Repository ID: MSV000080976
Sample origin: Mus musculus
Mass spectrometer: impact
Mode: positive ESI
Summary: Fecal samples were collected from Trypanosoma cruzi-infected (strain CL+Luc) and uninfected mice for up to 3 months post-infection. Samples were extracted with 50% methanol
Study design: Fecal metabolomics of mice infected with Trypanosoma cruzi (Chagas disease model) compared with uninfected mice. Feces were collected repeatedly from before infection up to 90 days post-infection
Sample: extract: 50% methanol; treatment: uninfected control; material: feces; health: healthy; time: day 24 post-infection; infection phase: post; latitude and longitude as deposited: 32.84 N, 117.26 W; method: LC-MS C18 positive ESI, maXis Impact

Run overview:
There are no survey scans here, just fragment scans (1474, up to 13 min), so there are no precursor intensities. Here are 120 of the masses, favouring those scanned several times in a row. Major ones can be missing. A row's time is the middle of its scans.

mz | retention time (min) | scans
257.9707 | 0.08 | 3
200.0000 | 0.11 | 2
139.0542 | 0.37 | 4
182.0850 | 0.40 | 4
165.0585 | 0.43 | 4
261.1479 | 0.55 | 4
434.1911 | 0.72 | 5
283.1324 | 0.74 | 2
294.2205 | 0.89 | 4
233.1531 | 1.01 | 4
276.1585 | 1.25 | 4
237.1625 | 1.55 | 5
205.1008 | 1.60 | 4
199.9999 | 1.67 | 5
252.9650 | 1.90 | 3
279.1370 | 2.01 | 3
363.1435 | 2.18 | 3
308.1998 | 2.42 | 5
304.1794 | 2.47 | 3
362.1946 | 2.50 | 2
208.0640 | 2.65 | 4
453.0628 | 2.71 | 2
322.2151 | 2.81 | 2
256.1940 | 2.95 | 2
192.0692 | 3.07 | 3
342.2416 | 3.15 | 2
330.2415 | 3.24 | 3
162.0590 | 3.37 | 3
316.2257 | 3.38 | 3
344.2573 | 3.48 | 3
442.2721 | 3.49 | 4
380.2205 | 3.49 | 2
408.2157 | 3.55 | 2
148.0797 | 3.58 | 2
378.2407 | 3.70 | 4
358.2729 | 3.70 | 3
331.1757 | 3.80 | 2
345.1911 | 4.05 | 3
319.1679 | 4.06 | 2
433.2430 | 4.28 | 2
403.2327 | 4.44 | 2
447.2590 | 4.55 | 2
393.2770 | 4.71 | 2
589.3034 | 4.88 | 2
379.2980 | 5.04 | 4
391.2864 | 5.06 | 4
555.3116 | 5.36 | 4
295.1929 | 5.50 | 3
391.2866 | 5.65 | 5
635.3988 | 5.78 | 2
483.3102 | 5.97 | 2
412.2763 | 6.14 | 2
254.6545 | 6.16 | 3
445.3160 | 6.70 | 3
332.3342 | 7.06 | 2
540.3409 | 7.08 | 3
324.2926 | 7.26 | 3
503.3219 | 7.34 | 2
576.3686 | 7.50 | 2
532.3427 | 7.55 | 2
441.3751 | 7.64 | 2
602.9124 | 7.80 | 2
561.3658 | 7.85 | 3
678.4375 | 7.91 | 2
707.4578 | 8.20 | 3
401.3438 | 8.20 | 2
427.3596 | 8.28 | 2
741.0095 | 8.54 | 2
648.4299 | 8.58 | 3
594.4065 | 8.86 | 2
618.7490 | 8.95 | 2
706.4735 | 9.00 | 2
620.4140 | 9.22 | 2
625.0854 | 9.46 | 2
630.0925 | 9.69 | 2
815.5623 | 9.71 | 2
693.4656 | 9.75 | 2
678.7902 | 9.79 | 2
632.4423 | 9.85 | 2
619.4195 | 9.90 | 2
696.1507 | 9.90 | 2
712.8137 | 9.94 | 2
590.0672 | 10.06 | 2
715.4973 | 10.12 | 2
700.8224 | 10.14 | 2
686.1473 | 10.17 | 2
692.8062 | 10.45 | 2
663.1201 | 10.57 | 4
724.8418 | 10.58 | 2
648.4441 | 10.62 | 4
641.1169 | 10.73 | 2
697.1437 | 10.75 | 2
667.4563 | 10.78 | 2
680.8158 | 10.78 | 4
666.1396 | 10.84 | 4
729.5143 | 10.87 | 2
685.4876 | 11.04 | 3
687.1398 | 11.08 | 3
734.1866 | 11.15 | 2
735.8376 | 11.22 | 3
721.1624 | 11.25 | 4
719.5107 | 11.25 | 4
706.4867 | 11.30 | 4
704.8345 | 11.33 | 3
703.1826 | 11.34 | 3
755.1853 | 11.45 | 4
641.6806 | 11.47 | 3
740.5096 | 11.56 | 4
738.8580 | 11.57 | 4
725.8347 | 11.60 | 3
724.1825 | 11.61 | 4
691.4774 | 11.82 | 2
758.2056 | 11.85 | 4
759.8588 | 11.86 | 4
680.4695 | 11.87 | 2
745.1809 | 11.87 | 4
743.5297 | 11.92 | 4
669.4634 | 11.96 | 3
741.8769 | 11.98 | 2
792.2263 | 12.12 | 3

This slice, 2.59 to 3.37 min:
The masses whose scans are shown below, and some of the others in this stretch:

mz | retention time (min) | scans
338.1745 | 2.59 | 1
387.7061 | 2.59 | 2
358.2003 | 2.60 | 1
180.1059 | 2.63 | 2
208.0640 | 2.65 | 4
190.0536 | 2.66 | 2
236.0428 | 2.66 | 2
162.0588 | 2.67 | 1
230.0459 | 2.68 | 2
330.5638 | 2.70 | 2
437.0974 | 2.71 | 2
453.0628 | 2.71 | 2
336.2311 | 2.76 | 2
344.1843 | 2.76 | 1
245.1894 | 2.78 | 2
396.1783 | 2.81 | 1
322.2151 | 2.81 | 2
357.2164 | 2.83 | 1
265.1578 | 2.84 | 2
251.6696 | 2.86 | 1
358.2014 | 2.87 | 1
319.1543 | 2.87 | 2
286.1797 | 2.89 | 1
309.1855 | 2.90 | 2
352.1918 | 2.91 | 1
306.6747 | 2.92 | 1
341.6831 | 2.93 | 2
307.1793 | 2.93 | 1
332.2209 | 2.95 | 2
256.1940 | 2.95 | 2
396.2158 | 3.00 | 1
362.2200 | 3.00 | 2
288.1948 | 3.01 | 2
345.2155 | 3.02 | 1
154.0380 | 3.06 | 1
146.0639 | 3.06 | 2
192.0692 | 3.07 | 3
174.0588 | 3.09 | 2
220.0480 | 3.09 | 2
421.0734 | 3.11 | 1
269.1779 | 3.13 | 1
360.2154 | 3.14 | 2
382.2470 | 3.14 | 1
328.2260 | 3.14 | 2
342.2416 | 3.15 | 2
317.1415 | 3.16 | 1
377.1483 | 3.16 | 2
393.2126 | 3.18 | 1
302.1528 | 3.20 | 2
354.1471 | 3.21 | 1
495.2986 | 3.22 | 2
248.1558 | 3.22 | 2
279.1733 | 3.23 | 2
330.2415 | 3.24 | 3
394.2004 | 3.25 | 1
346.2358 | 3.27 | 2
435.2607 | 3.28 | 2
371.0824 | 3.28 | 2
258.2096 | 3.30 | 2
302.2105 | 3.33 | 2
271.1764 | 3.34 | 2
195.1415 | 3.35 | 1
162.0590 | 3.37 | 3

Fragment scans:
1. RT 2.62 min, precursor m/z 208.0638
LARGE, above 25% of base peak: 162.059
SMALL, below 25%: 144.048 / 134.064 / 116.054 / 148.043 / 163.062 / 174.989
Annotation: Likely formula C7H13NO4S ([M+H]+, ion C7H14NO4S+). Likely class: Carboxylic acids and derivatives.
Peak formulas, by exact mass:
116.054 = C5H10NS+ (loss of C2H4O4)
134.064 = C5H12NOS+ (loss of C2H2O3)
144.048 = C6H10NOS+ (loss of CH2O2 + H2O)
148.043 = C5H10NO2S+ (loss of C2H4O2)
162.059 = C6H12NO2S+ (loss of CH2O2)

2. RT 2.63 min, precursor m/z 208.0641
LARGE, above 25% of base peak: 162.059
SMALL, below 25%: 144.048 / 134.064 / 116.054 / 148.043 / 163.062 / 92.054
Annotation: Likely formula C7H13NO4S ([M+H]+, ion C7H14NO4S+). Likely class: Carboxylic acids and derivatives.
Peak formulas, by exact mass:
116.054 = C5H10NS+ (loss of C2H4O4)
134.064 = C5H12NOS+ (loss of C2H2O3)
144.048 = C6H10NOS+ (loss of CH2O2 + H2O)
148.043 = C5H10NO2S+ (loss of C2H4O2)
162.059 = C6H12NO2S+ (loss of CH2O2)

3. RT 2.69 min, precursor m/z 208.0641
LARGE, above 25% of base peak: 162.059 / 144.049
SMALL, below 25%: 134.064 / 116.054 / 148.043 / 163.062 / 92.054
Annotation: Likely formula C7H13NO4S ([M+H]+, ion C7H14NO4S+).
Peak formulas, by exact mass:
116.054 = C5H10NS+ (loss of C2H4O4)
134.064 = C5H12NOS+ (loss of C2H2O3)
144.049 = C6H10NOS+ (loss of CH2O2 + H2O)
148.043 = C5H10NO2S+ (loss of C2H4O2)
162.059 = C6H12NO2S+ (loss of CH2O2)

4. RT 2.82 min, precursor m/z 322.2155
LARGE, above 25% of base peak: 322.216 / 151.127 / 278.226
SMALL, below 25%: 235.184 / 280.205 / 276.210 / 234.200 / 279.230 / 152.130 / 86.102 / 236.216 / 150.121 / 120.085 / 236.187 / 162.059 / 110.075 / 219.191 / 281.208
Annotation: Neutral losses: C2H2O to 280.205, CO2 to 278.226, CH2O2 to 276.210.

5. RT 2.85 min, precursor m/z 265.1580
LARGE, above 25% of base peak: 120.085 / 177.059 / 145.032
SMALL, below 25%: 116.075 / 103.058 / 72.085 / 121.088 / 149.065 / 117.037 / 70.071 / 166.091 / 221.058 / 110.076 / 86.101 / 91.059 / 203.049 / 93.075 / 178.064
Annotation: Likely formula C14H20N2O3 ([M+H]+, ion C14H21N2O3+). Much of the strong signal is not assigned to this ion.

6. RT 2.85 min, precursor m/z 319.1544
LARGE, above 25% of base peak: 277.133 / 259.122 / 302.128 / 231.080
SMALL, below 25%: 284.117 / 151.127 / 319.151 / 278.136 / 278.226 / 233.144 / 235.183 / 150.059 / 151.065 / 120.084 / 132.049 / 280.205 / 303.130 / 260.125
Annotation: Ion formula probably C14H19N6O3+. This scan alone may not settle the call.
Peak formulas, by exact mass:
259.122 = C13H15N4O2+ (loss of CH4N2O)
277.133 = C13H17N4O3+ (loss of CH2N2)
284.117 = C14H14N5O2+ (loss of H2O + NH3)
302.128 = C14H16N5O3+ (loss of NH3)
319.151 = precursor

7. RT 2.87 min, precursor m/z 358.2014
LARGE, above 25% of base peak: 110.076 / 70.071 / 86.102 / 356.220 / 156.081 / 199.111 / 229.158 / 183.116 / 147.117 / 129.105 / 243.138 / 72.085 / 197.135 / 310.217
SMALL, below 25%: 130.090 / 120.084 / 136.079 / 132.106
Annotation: Ion formula probably C16H28N3O6+. This scan alone may not settle the call. Much of the strong signal is not assigned to this ion.

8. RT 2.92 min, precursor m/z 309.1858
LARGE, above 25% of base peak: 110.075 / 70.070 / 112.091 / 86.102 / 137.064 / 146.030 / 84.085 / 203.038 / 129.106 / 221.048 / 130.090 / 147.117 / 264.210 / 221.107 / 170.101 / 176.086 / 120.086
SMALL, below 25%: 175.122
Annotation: No annotation.

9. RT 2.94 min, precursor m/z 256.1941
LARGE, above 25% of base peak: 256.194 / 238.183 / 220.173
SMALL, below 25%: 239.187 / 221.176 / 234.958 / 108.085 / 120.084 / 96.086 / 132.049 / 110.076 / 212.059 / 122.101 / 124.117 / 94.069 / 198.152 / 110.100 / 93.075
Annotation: Likely formula C14H25NO3 ([M+H]+, ion C14H26NO3+). This scan alone may not settle the call.
Peak formulas, by exact mass:
220.173 = C14H22NO+ (loss of 2 H2O)
238.183 = C14H24NO2+ (loss of H2O)
256.194 = precursor

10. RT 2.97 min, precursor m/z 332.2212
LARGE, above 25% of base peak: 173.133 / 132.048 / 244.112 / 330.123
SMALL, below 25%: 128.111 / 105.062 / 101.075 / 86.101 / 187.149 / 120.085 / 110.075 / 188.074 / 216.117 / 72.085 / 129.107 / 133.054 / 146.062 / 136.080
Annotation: Ion formula probably C15H30N3O5+. This scan alone may not settle the call. Much of the strong signal is not assigned to this ion.

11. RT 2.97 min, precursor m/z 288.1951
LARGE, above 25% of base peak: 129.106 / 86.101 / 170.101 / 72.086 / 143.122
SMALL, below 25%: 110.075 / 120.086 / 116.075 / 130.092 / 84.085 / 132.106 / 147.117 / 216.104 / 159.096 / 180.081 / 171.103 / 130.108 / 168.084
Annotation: Likely formula C13H25N3O4 ([M+H]+, ion C13H26N3O4+). Much of the strong signal is not assigned to this ion.

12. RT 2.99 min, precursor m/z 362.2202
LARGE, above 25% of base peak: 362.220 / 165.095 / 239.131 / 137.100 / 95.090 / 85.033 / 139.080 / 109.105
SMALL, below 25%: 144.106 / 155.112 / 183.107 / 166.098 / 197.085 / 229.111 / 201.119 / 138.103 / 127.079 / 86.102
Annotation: Ion formula probably C17H32NO7+. Much of the strong signal is not assigned to this ion.

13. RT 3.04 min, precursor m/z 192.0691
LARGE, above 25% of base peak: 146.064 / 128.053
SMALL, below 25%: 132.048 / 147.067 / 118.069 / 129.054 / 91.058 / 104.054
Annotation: [M+H]+ of C7H13NO3S; best candidate, uncertain: N-acetyl-dl-methionine, CSCCC(NC(C)=O)C(=O)O. Likely class: Carboxylic acids and derivatives.
Possible structures for C7H13NO3S [M+H]+ (probability):
52% N-acetyl-dl-methionine, CSCCC(NC(C)=O)C(=O)O
5% CC(=O)CNC(CCS)C(=O)O
43% not listed
Peak formulas, by exact mass:
118.069 = C5H12NS+ (loss of C2H2O3)
128.053 = C6H10NS+ (loss of CH2O2 + H2O)
132.048 = C5H10NOS+ (loss of C2H4O2)
146.064 = C6H12NOS+ (loss of CH2O2)

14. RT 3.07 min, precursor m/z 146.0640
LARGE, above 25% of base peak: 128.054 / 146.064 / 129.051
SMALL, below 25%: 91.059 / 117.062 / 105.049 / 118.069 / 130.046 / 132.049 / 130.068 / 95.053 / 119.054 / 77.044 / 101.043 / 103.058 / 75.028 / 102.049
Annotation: Likely formula C6H11NOS ([M+H]+, ion C6H12NOS+). This scan alone may not settle the call.
Peak formulas, by exact mass:
77.044 = C3H9S+ (loss of C3H3NO)
91.059 = C4H11S+ (loss of C2HNO)
118.069 = C5H12NS+ (loss of CO)
119.054 = C5H11OS+ (loss of HCN)
128.054 = C6H10NS+ (loss of H2O)
132.049 = C5H10NOS+ (loss of CH2)
146.064 = precursor

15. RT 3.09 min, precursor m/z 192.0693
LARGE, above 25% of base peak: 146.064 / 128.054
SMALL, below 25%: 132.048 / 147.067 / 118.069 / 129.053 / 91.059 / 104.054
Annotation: [M+H]+ of C7H13NO3S; best candidate, uncertain: N-acetyl-dl-methionine, CSCCC(NC(C)=O)C(=O)O.
Possible structures for C7H13NO3S [M+H]+ (probability):
52% N-acetyl-dl-methionine, CSCCC(NC(C)=O)C(=O)O
5% CC(=O)CNC(CCS)C(=O)O
43% not listed
Peak formulas, by exact mass:
118.069 = C5H12NS+ (loss of C2H2O3)
128.054 = C6H10NS+ (loss of CH2O2 + H2O)
132.048 = C5H10NOS+ (loss of C2H4O2)
146.064 = C6H12NOS+ (loss of CH2O2)

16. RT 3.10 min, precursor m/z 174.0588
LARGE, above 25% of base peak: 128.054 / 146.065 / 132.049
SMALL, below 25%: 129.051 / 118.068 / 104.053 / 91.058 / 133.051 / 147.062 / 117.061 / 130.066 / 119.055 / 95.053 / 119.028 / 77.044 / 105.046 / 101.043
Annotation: Comes out with scan 13, and together they fit one molecule, C7H13NO3S, as [M+H]+ there and [M+H-H2O]+ here. The ion is then C7H12NO2S+.
Possible structures for C7H13NO3S [M+H-H2O]+ (probability):
21% N-acetyl-dl-methionine, CSCCC(NC(C)=O)C(=O)O
79% not listed
Peak formulas, by exact mass:
91.058 = C4H11S+ (loss of C3HNO2)
104.053 = C4H10NS+ (loss of C3H2O2)
118.068 = C5H12NS+ (loss of C2O2)
128.054 = C6H10NS+ (loss of CH2O2)
132.049 = C5H10NOS+ (loss of C2H2O)
146.065 = C6H12NOS+ (loss of CO)

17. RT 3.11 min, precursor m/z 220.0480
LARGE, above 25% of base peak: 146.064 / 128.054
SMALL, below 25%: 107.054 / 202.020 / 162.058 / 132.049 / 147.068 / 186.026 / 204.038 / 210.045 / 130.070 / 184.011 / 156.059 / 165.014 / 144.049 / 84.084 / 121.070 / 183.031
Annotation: Candidate ion formulas, none certain: C8H14NO2S2+ 0.32.

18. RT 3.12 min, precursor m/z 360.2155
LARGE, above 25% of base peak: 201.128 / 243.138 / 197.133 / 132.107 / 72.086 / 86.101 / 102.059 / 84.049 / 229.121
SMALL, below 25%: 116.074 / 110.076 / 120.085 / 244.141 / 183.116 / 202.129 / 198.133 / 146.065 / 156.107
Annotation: Likely formula C16H29N3O6 ([M+H]+, ion C16H30N3O6+). Much of the strong signal is not assigned to this ion.

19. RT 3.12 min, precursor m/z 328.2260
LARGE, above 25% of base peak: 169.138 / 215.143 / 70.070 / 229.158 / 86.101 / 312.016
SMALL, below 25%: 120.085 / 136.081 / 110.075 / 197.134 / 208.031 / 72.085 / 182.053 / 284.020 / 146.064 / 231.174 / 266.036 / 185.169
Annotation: Ion formula C16H30N3O4+; adduct and structure open. This scan alone may not settle the call. Much of the strong signal is not assigned to this ion.

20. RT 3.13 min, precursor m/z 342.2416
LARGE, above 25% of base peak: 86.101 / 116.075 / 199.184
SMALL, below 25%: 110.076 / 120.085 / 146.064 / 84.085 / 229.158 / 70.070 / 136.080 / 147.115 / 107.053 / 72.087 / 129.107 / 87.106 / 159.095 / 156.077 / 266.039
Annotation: Ion formula probably C17H32N3O4+. Much of the strong signal is not assigned to this ion.

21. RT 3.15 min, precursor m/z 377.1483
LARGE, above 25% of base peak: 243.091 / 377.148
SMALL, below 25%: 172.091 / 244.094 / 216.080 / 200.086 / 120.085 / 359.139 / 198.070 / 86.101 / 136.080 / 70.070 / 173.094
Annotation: Level 3: C17H20N4O6 | [M+H]+ | Riboflavin or isomer | Cc1cc2nc3c(=O)[nH]c(=O)nc-3n(CC(O)C(O)C(O)CO)c2cc1C.
Peak formulas, by exact mass:
359.139 = C17H19N4O5+ (loss of H2O)
377.148 = precursor

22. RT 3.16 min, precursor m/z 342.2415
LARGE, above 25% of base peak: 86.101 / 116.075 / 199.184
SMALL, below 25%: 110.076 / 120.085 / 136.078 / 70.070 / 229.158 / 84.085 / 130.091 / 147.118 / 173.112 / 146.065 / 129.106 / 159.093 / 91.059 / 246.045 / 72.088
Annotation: Ion formula probably C17H32N3O4+. Much of the strong signal is not assigned to this ion.

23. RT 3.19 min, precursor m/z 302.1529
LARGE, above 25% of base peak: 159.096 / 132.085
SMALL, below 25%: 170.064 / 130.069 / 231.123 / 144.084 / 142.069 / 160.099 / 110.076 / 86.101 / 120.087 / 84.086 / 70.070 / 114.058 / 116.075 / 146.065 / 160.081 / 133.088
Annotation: Ion formula probably C16H20N3O3+. This scan alone may not settle the call. Much of the strong signal is not assigned to this ion.

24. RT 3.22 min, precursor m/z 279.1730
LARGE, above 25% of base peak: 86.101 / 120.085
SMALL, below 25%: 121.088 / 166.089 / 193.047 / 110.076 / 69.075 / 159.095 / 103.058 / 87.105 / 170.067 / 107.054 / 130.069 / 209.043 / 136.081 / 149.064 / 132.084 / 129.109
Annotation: Ion formula probably C15H23N2O3+. This scan alone may not settle the call. Much of the strong signal is not assigned to this ion.

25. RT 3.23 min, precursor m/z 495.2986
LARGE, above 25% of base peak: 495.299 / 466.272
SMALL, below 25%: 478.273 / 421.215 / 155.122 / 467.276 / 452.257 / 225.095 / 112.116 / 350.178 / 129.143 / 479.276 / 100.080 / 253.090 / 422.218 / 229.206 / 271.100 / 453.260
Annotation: Likely formula C28H38N4O4 ([M+H]+, ion C28H39N4O4+). Likely class: Macrolactams.
Possible structures for C28H38N4O4 [M+H]+ (probability):
17% O=C1CC2NCCCNCCCCN(CCCN1)C(=O)CCc1ccc(O)c(c1)Oc1ccc2cc1 (in silico)
83% not listed
Peak formulas, by exact mass:
350.178 = C22H24NO3+
421.215 = C25H29N2O4+ (loss of C3H10N2)
452.257 = C26H34N3O4+ (loss of C2H5N)
466.272 = C27H36N3O4+ (loss of CH3N)
478.273 = C28H36N3O4+ (loss of NH3)
495.299 = precursor

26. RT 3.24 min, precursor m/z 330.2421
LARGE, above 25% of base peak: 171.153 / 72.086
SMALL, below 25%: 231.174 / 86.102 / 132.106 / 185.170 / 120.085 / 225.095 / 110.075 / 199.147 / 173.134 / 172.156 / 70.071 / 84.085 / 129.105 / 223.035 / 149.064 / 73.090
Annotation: Ion formula probably C16H32N3O4+. This scan alone may not settle the call. Much of the strong signal is not assigned to this ion.

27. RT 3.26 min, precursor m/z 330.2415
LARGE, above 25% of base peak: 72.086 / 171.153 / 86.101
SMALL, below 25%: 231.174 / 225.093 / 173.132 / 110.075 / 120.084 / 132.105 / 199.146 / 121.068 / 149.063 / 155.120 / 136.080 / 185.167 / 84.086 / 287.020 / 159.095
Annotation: Ion formula probably C16H32N3O4+. This scan alone may not settle the call. Much of the strong signal is not assigned to this ion.

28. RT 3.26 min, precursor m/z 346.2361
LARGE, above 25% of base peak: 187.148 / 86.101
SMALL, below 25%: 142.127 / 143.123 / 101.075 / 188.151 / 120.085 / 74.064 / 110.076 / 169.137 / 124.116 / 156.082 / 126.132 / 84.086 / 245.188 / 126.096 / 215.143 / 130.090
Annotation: Ion formula probably C16H32N3O5+. This scan alone may not settle the call.
Peak formulas, by exact mass:
187.148 = C14H19+

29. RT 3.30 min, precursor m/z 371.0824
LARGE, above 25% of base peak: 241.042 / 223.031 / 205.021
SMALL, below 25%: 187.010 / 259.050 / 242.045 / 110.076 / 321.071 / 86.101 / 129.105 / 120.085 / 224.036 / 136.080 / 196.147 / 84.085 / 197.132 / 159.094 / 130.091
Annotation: Reads as metal adduct ion. This scan alone may not settle the call.

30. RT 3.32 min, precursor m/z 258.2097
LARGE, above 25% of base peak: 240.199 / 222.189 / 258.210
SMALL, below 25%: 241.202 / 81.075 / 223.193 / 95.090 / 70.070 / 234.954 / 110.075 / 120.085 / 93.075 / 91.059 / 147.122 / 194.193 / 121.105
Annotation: Ion formula probably C14H28NO3+. This scan alone may not settle the call.
Possible structures for C14H27NO3 [M+H]+ (probability):
13% CC1NC(CCCCCCCC(=O)O)CCC1O
87% not listed
Peak formulas, by exact mass:
240.199 = C14H26NO2+ (loss of H2O)
258.210 = precursor

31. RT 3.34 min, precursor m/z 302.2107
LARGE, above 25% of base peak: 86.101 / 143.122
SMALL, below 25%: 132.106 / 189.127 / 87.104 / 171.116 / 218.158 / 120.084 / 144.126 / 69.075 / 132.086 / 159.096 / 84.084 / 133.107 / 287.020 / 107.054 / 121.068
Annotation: Ion formula probably C14H28N3O4+. Much of the strong signal is not assigned to this ion.

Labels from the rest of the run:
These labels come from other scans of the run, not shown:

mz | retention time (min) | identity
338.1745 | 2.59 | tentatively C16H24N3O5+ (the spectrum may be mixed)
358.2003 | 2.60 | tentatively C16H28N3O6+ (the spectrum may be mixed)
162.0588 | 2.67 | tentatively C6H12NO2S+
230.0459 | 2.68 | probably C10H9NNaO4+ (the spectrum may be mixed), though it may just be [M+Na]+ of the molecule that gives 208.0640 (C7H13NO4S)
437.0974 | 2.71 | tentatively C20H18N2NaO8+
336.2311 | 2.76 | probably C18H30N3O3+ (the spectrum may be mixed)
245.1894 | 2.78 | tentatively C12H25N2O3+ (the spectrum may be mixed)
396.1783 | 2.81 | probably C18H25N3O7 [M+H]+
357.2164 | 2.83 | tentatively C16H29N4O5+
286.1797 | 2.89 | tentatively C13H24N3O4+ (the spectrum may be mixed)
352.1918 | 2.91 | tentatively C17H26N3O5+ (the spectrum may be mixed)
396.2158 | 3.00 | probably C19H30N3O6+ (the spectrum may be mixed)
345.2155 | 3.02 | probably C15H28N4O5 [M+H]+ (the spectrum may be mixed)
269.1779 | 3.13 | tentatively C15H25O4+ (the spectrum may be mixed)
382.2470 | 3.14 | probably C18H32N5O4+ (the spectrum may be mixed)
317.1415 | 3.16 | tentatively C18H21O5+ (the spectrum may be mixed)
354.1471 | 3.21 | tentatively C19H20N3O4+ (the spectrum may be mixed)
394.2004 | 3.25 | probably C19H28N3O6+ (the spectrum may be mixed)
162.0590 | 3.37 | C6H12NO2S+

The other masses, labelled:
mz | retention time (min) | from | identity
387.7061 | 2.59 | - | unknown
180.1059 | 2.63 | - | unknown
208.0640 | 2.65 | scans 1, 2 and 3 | probably C7H13NO4S [M+H]+
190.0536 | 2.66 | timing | probably [M+H-H2O]+ of the molecule that gives 208.0640 (C7H13NO4S)
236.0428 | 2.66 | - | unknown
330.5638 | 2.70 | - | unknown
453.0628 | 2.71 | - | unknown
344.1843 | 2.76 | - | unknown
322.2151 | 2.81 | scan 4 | unknown
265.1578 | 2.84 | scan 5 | probably C14H20N2O3 [M+H]+ (the spectrum may be mixed)
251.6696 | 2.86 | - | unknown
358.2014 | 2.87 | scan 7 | tentatively C16H28N3O6+ (the spectrum may be mixed)
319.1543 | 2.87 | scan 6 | tentatively C14H19N6O3+
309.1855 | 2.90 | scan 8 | unknown
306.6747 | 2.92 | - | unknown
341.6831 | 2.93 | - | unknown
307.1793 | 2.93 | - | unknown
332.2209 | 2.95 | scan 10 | tentatively C15H30N3O5+ (the spectrum may be mixed)
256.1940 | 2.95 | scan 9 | probably C14H25NO3 [M+H]+
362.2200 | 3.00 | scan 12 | tentatively C17H32NO7+ (the spectrum may be mixed)
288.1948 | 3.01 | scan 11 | probably C13H25N3O4 [M+H]+ (the spectrum may be mixed)
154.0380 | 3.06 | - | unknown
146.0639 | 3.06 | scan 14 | probably C6H11NOS [M+H]+
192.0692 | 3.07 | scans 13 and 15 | tentatively N-acetyl-dl-methionine, C7H13NO3S [M+H]+
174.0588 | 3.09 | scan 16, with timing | probably [M+H-H2O]+ of the molecule that gives 192.0692 (tentatively N-acetyl-dl-methionine)
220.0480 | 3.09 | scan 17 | unknown
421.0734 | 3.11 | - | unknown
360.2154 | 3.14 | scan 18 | probably C16H29N3O6 [M+H]+ (the spectrum may be mixed)
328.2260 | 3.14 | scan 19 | probably C16H30N3O4+ (the spectrum may be mixed)
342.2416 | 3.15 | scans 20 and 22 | tentatively C17H32N3O4+ (the spectrum may be mixed)
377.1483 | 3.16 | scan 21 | tentatively Riboflavin or an isomer, C17H20N4O6 [M+H]+
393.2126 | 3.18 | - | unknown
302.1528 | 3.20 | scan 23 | tentatively C16H20N3O3+ (the spectrum may be mixed)
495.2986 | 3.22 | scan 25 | probably C28H38N4O4 [M+H]+
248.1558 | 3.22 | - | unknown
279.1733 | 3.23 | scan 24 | tentatively C15H23N2O3+ (the spectrum may be mixed)
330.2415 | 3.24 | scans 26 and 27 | tentatively C16H32N3O4+ (the spectrum may be mixed)
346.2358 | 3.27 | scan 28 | tentatively C16H32N3O5+
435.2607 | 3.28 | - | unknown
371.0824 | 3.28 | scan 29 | probably a metal adduct ion
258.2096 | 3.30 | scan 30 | tentatively C14H28NO3+
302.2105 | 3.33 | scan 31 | tentatively C14H28N3O4+ (the spectrum may be mixed)
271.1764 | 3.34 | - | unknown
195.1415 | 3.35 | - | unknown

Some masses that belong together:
- At 2.65 min, 2 masses probably come from one molecule, C7H13NO4S: 208.0640 [M+H]+ and 190.0536 [M+H-H2O]+.
- At 3.07 min, 2 masses probably come from one molecule, tentatively N-acetyl-dl-methionine (C7H13NO3S): 192.0692 [M+H]+ and 174.0588 [M+H-H2O]+.